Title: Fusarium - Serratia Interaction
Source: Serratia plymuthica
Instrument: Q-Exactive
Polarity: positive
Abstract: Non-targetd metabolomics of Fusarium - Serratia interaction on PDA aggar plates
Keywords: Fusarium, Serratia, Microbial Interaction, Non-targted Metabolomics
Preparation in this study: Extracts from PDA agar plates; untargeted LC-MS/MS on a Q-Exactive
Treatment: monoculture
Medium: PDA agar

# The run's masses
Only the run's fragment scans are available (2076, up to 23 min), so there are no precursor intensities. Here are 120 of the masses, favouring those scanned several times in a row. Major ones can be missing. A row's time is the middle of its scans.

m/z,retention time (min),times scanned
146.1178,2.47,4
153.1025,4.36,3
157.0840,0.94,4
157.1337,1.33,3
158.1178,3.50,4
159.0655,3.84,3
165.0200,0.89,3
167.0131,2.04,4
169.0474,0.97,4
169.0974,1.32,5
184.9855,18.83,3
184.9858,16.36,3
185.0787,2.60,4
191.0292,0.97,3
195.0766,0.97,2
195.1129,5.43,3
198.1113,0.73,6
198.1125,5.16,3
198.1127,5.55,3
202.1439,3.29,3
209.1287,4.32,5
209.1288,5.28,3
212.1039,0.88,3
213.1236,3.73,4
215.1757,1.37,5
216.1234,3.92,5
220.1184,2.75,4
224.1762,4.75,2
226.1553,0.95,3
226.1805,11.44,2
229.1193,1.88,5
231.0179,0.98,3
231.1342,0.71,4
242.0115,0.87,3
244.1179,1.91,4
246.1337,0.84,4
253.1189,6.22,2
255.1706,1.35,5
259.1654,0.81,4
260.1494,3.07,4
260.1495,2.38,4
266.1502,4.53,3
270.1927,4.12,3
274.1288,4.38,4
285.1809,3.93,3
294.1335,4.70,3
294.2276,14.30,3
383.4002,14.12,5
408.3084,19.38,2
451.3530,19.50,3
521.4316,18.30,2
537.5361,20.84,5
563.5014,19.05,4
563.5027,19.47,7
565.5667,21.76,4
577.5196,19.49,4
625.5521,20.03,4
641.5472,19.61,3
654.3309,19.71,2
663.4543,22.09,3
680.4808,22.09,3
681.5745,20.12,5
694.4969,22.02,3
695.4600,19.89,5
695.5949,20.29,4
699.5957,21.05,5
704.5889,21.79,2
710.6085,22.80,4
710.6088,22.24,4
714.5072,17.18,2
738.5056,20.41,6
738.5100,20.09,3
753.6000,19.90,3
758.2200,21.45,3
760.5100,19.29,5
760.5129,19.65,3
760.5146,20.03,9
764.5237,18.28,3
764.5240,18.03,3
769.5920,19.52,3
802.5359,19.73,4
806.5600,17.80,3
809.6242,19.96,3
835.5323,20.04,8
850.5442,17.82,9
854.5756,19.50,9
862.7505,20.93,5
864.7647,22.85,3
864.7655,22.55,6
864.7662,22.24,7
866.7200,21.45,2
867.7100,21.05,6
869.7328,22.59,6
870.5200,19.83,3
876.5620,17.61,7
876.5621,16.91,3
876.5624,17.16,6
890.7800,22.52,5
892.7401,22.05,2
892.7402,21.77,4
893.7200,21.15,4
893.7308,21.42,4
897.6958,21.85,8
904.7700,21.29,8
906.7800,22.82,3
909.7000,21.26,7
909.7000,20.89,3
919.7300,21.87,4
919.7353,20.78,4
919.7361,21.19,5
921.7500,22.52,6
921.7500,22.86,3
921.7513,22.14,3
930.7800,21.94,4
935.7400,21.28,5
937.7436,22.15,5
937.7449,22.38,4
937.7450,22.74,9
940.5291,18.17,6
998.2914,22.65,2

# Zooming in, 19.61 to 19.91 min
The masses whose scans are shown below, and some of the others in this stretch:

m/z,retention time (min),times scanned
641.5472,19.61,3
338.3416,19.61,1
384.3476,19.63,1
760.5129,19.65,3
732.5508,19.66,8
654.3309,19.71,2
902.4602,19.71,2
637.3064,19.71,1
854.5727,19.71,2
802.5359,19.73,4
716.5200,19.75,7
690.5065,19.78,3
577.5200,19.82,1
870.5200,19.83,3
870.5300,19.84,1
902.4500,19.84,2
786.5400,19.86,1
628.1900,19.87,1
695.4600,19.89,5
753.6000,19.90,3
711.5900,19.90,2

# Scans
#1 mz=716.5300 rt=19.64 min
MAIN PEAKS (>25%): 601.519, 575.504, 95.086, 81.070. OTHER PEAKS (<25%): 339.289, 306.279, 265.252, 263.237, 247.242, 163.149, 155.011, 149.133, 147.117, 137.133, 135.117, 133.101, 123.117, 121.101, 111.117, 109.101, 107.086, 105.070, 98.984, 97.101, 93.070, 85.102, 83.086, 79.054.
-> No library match. No formula scored well. Low-mass fragments fit 135.117 C10H15+, 123.117 C9H15+, 121.101 C9H13+, 109.101 C8H13+, 107.086 C8H11+, 97.101 C7H13+, 95.086 C7H11+, 93.070 C7H9+, 83.086 C6H11+, 81.070 C6H9+, 79.054 C6H7+.

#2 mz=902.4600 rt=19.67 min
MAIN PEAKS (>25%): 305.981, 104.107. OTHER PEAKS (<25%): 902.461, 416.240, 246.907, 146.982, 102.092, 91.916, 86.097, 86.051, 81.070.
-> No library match. No formula scored well. Low-mass fragments fit 104.107 C5H14NO+, 102.092 C5H12NO+, 86.097 C5H12N+. Often a marker: 104.107 (choline); isomers are possible.

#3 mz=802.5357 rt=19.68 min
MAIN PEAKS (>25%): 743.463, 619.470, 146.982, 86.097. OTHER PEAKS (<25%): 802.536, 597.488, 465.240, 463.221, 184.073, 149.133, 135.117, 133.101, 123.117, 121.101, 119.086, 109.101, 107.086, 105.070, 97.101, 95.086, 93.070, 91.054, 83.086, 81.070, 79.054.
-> Ion formula C44H78NNaO8P+; adduct and structure open. Estimated probability 0.94.
Peaks: 79.054 C6H7+ | 81.070 C6H9+ | 86.097 C5H12N+ | 93.070 C7H9+ | 95.086 C7H11+ | 107.086 C8H11+ | 121.101 C9H13+ | 146.982 C2H5NaO4P+ | 743.463 C41H69NaO8P+ | 802.536 precursor

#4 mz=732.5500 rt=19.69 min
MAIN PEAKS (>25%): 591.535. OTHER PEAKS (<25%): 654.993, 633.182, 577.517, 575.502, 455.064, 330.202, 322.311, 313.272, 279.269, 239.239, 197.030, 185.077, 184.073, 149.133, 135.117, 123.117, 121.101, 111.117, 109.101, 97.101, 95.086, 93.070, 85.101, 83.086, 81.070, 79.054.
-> Ion formula C40H79NO8P+; adduct and structure open. Estimated probability 1.00.
Peaks: 81.070 C6H9+ | 83.086 C6H11+ | 85.101 C6H13+ | 95.086 C7H11+ | 97.101 C7H13+ | 109.101 C8H13+ | 121.101 C9H13+ | 184.073 C5H15NO4P+ | 575.502 C37H67O4+ | 577.517 C37H69O4+ | 591.535 C38H71O4+

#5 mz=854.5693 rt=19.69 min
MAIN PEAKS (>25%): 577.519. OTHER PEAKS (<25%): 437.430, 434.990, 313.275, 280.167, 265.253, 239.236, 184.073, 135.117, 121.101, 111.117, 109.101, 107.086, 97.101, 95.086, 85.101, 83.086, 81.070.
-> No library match. No formula scored well. Low-mass fragments fit 135.117 C10H15+, 121.101 C9H13+, 109.101 C8H13+, 97.101 C7H13+, 95.086 C7H11+, 83.086 C6H11+, 81.070 C6H9+.

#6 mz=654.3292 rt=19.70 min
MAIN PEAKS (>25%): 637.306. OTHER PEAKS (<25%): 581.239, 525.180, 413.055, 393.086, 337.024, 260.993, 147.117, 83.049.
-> [M+NH4]+ of C33H50O8P2; best candidate, uncertain: CC(C)(C)c1ccc(OP2(=O)OCC3(CO2)COP(=O)(Oc2ccc(C(C)(C)C)cc2C(C)(C)C)OC3)c(C(C)(C)C)c1. Estimated probability 0.61.
Structure candidates for C33H50O8P2 [M+NH4]+, most likely first: CC(C)(C)c1ccc(OP2(=O)OCC3(CO2)COP(=O)(Oc2ccc(C(C)(C)C)cc2C(C)(C)C)OC3)c(C(C)(C)C)c1: 61% | not listed: 39%
Peaks: 147.117 C11H15+ | 337.024 C11H15O8P2+ | 393.086 C15H23O8P2+ | 525.180 C25H35O8P2+ | 637.306 C33H51O8P2+

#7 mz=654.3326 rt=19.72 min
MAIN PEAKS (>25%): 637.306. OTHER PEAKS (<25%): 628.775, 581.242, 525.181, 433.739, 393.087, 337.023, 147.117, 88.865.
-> [M+NH4]+ of C33H50O8P2; best candidate, uncertain: CC(C)(C)c1ccc(OP2(=O)OCC3(CO2)COP(=O)(Oc2ccc(C(C)(C)C)cc2C(C)(C)C)OC3)c(C(C)(C)C)c1. Estimated probability 0.60.
Structure candidates for C33H50O8P2 [M+NH4]+, most likely first: CC(C)(C)c1ccc(OP2(=O)OCC3(CO2)COP(=O)(Oc2ccc(C(C)(C)C)cc2C(C)(C)C)OC3)c(C(C)(C)C)c1: 60% | not listed: 40%
Peaks: 147.117 C11H15+ | 337.023 C11H15O8P2+ | 393.087 C15H23O8P2+ | 525.181 C25H35O8P2+ | 581.242 C29H43O8P2+ | 637.306 C33H51O8P2+

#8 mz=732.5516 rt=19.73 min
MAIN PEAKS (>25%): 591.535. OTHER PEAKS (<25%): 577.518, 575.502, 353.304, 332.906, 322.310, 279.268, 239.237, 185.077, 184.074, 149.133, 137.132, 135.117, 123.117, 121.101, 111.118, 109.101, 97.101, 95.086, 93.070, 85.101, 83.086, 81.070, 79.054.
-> Ion formula C40H79NO8P+; adduct and structure open. Estimated probability 1.00.
Peaks: 81.070 C6H9+ | 83.086 C6H11+ | 85.101 C6H13+ | 95.086 C7H11+ | 97.101 C7H13+ | 109.101 C8H13+ | 123.117 C9H15+ | 184.074 C5H15NO4P+ | 575.502 C37H67O4+ | 577.518 C37H69O4+ | 591.535 C38H71O4+

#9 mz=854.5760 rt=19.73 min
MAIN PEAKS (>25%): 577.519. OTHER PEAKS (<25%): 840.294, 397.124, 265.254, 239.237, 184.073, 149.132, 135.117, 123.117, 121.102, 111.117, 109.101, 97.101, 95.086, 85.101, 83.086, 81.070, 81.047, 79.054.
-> Fragments are those of a phosphatidylinositol. Mass fits PI 34:1, C43H81O13P, as [M+NH4]+.
Peaks: 81.070 C6H9+ | 83.086 C6H11+ | 95.086 C7H11+ | 97.101 C7H13+ | 109.101 C8H13+ | 135.117 C10H15+ | 577.519 C37H69O4+

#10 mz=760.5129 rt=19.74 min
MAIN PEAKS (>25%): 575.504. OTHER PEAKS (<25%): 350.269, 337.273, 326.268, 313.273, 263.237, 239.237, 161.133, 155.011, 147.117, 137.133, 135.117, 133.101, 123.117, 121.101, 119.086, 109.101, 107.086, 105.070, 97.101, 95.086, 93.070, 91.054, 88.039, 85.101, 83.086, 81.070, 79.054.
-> PS 34:2, C40H74NO10P, [M+H]+; phosphatidylserine by its class-specific fragments. Only the total of carbons and double bonds is known.
Peaks: 81.070 C6H9+ | 83.086 C6H11+ | 85.101 C6H13+ | 93.070 C7H9+ | 95.086 C7H11+ | 97.101 C7H13+ | 109.101 C8H13+ | 123.117 C9H15+ | 313.273 C19H37O3+ | 350.269 C21H36NO3+ | 575.504 C37H67O4+

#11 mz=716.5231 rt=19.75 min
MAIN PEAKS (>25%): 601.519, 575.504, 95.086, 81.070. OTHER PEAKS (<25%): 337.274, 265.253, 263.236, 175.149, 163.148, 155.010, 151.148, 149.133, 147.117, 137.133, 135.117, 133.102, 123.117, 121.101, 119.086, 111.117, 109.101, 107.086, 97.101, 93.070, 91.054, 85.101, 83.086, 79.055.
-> [M+H]+ of PE 34:2, C39H74NO8P (rule-based lipid annotation).
Peaks: 79.055 C6H7+ | 81.070 C6H9+ | 83.086 C6H11+ | 85.101 C6H13+ | 91.054 C7H7+ | 93.070 C7H9+ | 95.086 C7H11+ | 97.101 C7H13+ | 107.086 C8H11+ | 109.101 C8H13+ | 111.117 C8H15+ | 121.101 C9H13+ | 123.117 C9H15+ | 135.117 C10H15+ | 137.133 C10H17+ | 149.133 C11H17+ | 155.010 C3H8O5P+ | 163.148 C12H19+ | 263.236 C18H31O+ | 265.253 C18H33O+ | 575.504 C37H67O4+

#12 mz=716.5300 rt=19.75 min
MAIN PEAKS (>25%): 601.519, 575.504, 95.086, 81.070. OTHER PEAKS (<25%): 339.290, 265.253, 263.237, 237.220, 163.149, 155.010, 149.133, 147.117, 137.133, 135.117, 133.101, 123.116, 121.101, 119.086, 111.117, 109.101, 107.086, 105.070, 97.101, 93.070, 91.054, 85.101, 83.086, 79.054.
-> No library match. No formula scored well. Low-mass fragments fit 135.117 C10H15+, 123.116 C9H15+, 121.101 C9H13+, 109.101 C8H13+, 107.086 C8H11+, 97.101 C7H13+, 95.086 C7H11+, 93.070 C7H9+, 85.101 C6H13+, 83.086 C6H11+, 81.070 C6H9+, 79.054 C6H7+.

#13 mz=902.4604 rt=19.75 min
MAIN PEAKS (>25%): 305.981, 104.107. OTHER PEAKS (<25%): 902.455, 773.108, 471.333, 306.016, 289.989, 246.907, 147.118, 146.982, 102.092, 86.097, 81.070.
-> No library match. No formula scored well. Low-mass fragments fit 104.107 C5H14NO+, 102.092 C5H12NO+, 86.097 C5H12N+. Often a marker: 104.107 (choline); isomers are possible.

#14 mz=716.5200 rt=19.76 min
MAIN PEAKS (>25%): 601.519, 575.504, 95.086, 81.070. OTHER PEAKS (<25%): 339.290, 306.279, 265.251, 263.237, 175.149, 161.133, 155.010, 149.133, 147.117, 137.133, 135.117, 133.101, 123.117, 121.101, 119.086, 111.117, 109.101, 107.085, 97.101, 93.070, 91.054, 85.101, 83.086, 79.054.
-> Lipid: PE 34:2 (C39H74NO8P, [M+H]+).
Peaks: 79.054 C6H7+ | 81.070 C6H9+ | 83.086 C6H11+ | 93.070 C7H9+ | 95.086 C7H11+ | 97.101 C7H13+ | 107.085 C8H11+ | 109.101 C8H13+ | 121.101 C9H13+ | 123.117 C9H15+ | 135.117 C10H15+ | 155.010 C3H8O5P+ | 263.237 C18H31O+ | 339.290 C21H39O3+ | 575.504 C37H67O4+

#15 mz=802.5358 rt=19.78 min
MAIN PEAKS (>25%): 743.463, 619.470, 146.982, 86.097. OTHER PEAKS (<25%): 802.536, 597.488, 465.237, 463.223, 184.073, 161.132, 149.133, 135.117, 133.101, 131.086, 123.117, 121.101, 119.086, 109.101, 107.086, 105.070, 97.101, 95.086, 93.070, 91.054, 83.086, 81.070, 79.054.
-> Ion formula C44H78NNaO8P+; adduct and structure open. Estimated probability 0.94. Class: Glycerophospholipids.
Peaks: 79.054 C6H7+ | 81.070 C6H9+ | 86.097 C5H12N+ | 93.070 C7H9+ | 95.086 C7H11+ | 107.086 C8H11+ | 109.101 C8H13+ | 121.101 C9H13+ | 146.982 C2H5NaO4P+ | 743.463 C41H69NaO8P+ | 802.536 precursor

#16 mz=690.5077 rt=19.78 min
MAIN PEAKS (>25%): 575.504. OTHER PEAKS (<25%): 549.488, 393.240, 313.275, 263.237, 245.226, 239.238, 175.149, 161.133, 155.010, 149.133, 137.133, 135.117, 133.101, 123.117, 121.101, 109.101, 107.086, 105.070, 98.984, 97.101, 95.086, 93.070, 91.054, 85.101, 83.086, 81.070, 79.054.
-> Ion formula C37H73NO8P+; adduct and structure open. Estimated probability 1.00.
Peaks: 81.070 C6H9+ | 83.086 C6H11+ | 85.101 C6H13+ | 93.070 C7H9+ | 95.086 C7H11+ | 109.101 C8H13+ | 123.117 C9H15+ | 155.010 C3H8O5P+ | 549.488 C35H65O4+

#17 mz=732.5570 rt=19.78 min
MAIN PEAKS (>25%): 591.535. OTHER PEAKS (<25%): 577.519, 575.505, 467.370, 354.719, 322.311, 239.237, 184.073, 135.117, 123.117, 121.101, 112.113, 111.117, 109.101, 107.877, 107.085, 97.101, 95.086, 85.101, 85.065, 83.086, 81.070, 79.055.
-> Ion formula C40H79NO8P+; adduct and structure open. Estimated probability 1.00.
Peaks: 81.070 C6H9+ | 83.086 C6H11+ | 85.101 C6H13+ | 95.086 C7H11+ | 97.101 C7H13+ | 109.101 C8H13+ | 123.117 C9H15+ | 135.117 C10H15+ | 184.073 C5H15NO4P+ | 239.237 C16H31O+ | 591.535 C38H71O4+

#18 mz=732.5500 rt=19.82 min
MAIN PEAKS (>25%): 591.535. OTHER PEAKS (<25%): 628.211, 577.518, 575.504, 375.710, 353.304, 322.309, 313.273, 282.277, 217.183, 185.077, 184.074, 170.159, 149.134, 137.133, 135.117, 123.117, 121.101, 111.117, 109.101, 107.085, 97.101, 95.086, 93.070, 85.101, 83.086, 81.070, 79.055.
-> Ion formula C40H79NO8P+; adduct and structure open. Estimated probability 1.00. Class: Glycerophospholipids.
Peaks: 81.070 C6H9+ | 83.086 C6H11+ | 85.101 C6H13+ | 95.086 C7H11+ | 97.101 C7H13+ | 109.101 C8H13+ | 121.101 C9H13+ | 123.117 C9H15+ | 184.074 C5H15NO4P+ | 575.504 C37H67O4+ | 577.518 C37H69O4+ | 591.535 C38H71O4+

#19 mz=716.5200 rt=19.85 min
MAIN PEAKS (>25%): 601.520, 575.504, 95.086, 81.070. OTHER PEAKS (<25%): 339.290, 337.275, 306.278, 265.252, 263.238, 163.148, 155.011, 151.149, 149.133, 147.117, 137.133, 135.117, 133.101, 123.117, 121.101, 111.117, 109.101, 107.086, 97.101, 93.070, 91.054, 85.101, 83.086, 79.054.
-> [M+H]+ of PE 34:2, C39H74NO8P (rule-based lipid annotation).
Peaks: 79.054 C6H7+ | 81.070 C6H9+ | 83.086 C6H11+ | 85.101 C6H13+ | 93.070 C7H9+ | 95.086 C7H11+ | 97.101 C7H13+ | 107.086 C8H11+ | 109.101 C8H13+ | 121.101 C9H13+ | 123.117 C9H15+ | 135.117 C10H15+ | 155.011 C3H8O5P+ | 265.252 C18H33O+ | 575.504 C37H67O4+

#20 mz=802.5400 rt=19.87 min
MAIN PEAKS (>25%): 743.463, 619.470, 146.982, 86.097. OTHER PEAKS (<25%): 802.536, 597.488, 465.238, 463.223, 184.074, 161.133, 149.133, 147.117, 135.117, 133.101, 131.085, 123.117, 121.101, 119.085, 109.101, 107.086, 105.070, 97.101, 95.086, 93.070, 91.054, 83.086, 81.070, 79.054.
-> Ion formula C44H78NNaO8P+; adduct and structure open. Estimated probability 0.94.
Peaks: 79.054 C6H7+ | 81.070 C6H9+ | 86.097 C5H12N+ | 93.070 C7H9+ | 95.086 C7H11+ | 107.086 C8H11+ | 121.101 C9H13+ | 146.982 C2H5NaO4P+ | 743.463 C41H69NaO8P+ | 802.536 precursor

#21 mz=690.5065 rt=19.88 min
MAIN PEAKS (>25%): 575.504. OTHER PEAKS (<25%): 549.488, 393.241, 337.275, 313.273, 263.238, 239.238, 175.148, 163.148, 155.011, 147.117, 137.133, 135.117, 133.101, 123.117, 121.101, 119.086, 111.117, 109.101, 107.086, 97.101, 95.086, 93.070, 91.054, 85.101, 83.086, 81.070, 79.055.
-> Ion formula C37H73NO8P+; adduct and structure open. Estimated probability 1.00.
Peaks: 81.070 C6H9+ | 83.086 C6H11+ | 85.101 C6H13+ | 95.086 C7H11+ | 97.101 C7H13+ | 109.101 C8H13+ | 123.117 C9H15+ | 155.011 C3H8O5P+ | 263.238 C18H31O+

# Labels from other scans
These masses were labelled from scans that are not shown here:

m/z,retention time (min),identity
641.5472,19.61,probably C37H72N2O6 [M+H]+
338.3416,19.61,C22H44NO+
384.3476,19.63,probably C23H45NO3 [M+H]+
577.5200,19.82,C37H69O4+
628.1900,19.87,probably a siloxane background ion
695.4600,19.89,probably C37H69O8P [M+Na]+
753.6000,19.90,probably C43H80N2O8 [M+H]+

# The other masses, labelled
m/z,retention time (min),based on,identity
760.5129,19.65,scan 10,"PS 34:2, C40H74NO10P [M+H]+"
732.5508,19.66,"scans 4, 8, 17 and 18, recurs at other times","C40H79NO8P+ (perhaps background, or a peak's tail)"
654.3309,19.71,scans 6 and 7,"tentatively CC(C)(C)c1ccc(OP2(=O)OCC3(CO2)COP(=O)(Oc2ccc(C(C)(C)C)cc2C(C)(C)C)OC3)c(C(C)(C)C)c1, C33H50O8P2 [M+NH4]+, usually a lab contaminant"
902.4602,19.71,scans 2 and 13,not assigned
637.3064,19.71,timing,"probably [M+H]+ of the molecule that gives 654.3309 (C33H50O8P2), usually a lab contaminant"
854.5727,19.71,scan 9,"PI 34:1, C43H81O13P [M+NH4]+"
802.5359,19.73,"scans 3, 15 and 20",C44H78NNaO8P+
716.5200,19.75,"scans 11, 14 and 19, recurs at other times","PE 34:2, C39H74NO8P [M+H]+ (perhaps background, or a peak's tail)"
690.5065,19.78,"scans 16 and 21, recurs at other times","C37H73NO8P+ (perhaps background, or a peak's tail)"
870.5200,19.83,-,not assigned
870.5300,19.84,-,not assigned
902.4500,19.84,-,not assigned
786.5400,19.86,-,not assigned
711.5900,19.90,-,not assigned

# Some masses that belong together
- At 19.71 min, 2 masses probably come from one molecule, tentatively CC(C)(C)c1ccc(OP2(=O)OCC3(CO2)COP(=O)(Oc2ccc(C(C)(C)C)cc2C(C)(C)C)OC3)c(C(C)(C)C)c1 (C33H50O8P2), usually a lab contaminant: 654.3309 [M+NH4]+ and 637.3064 [M+H]+.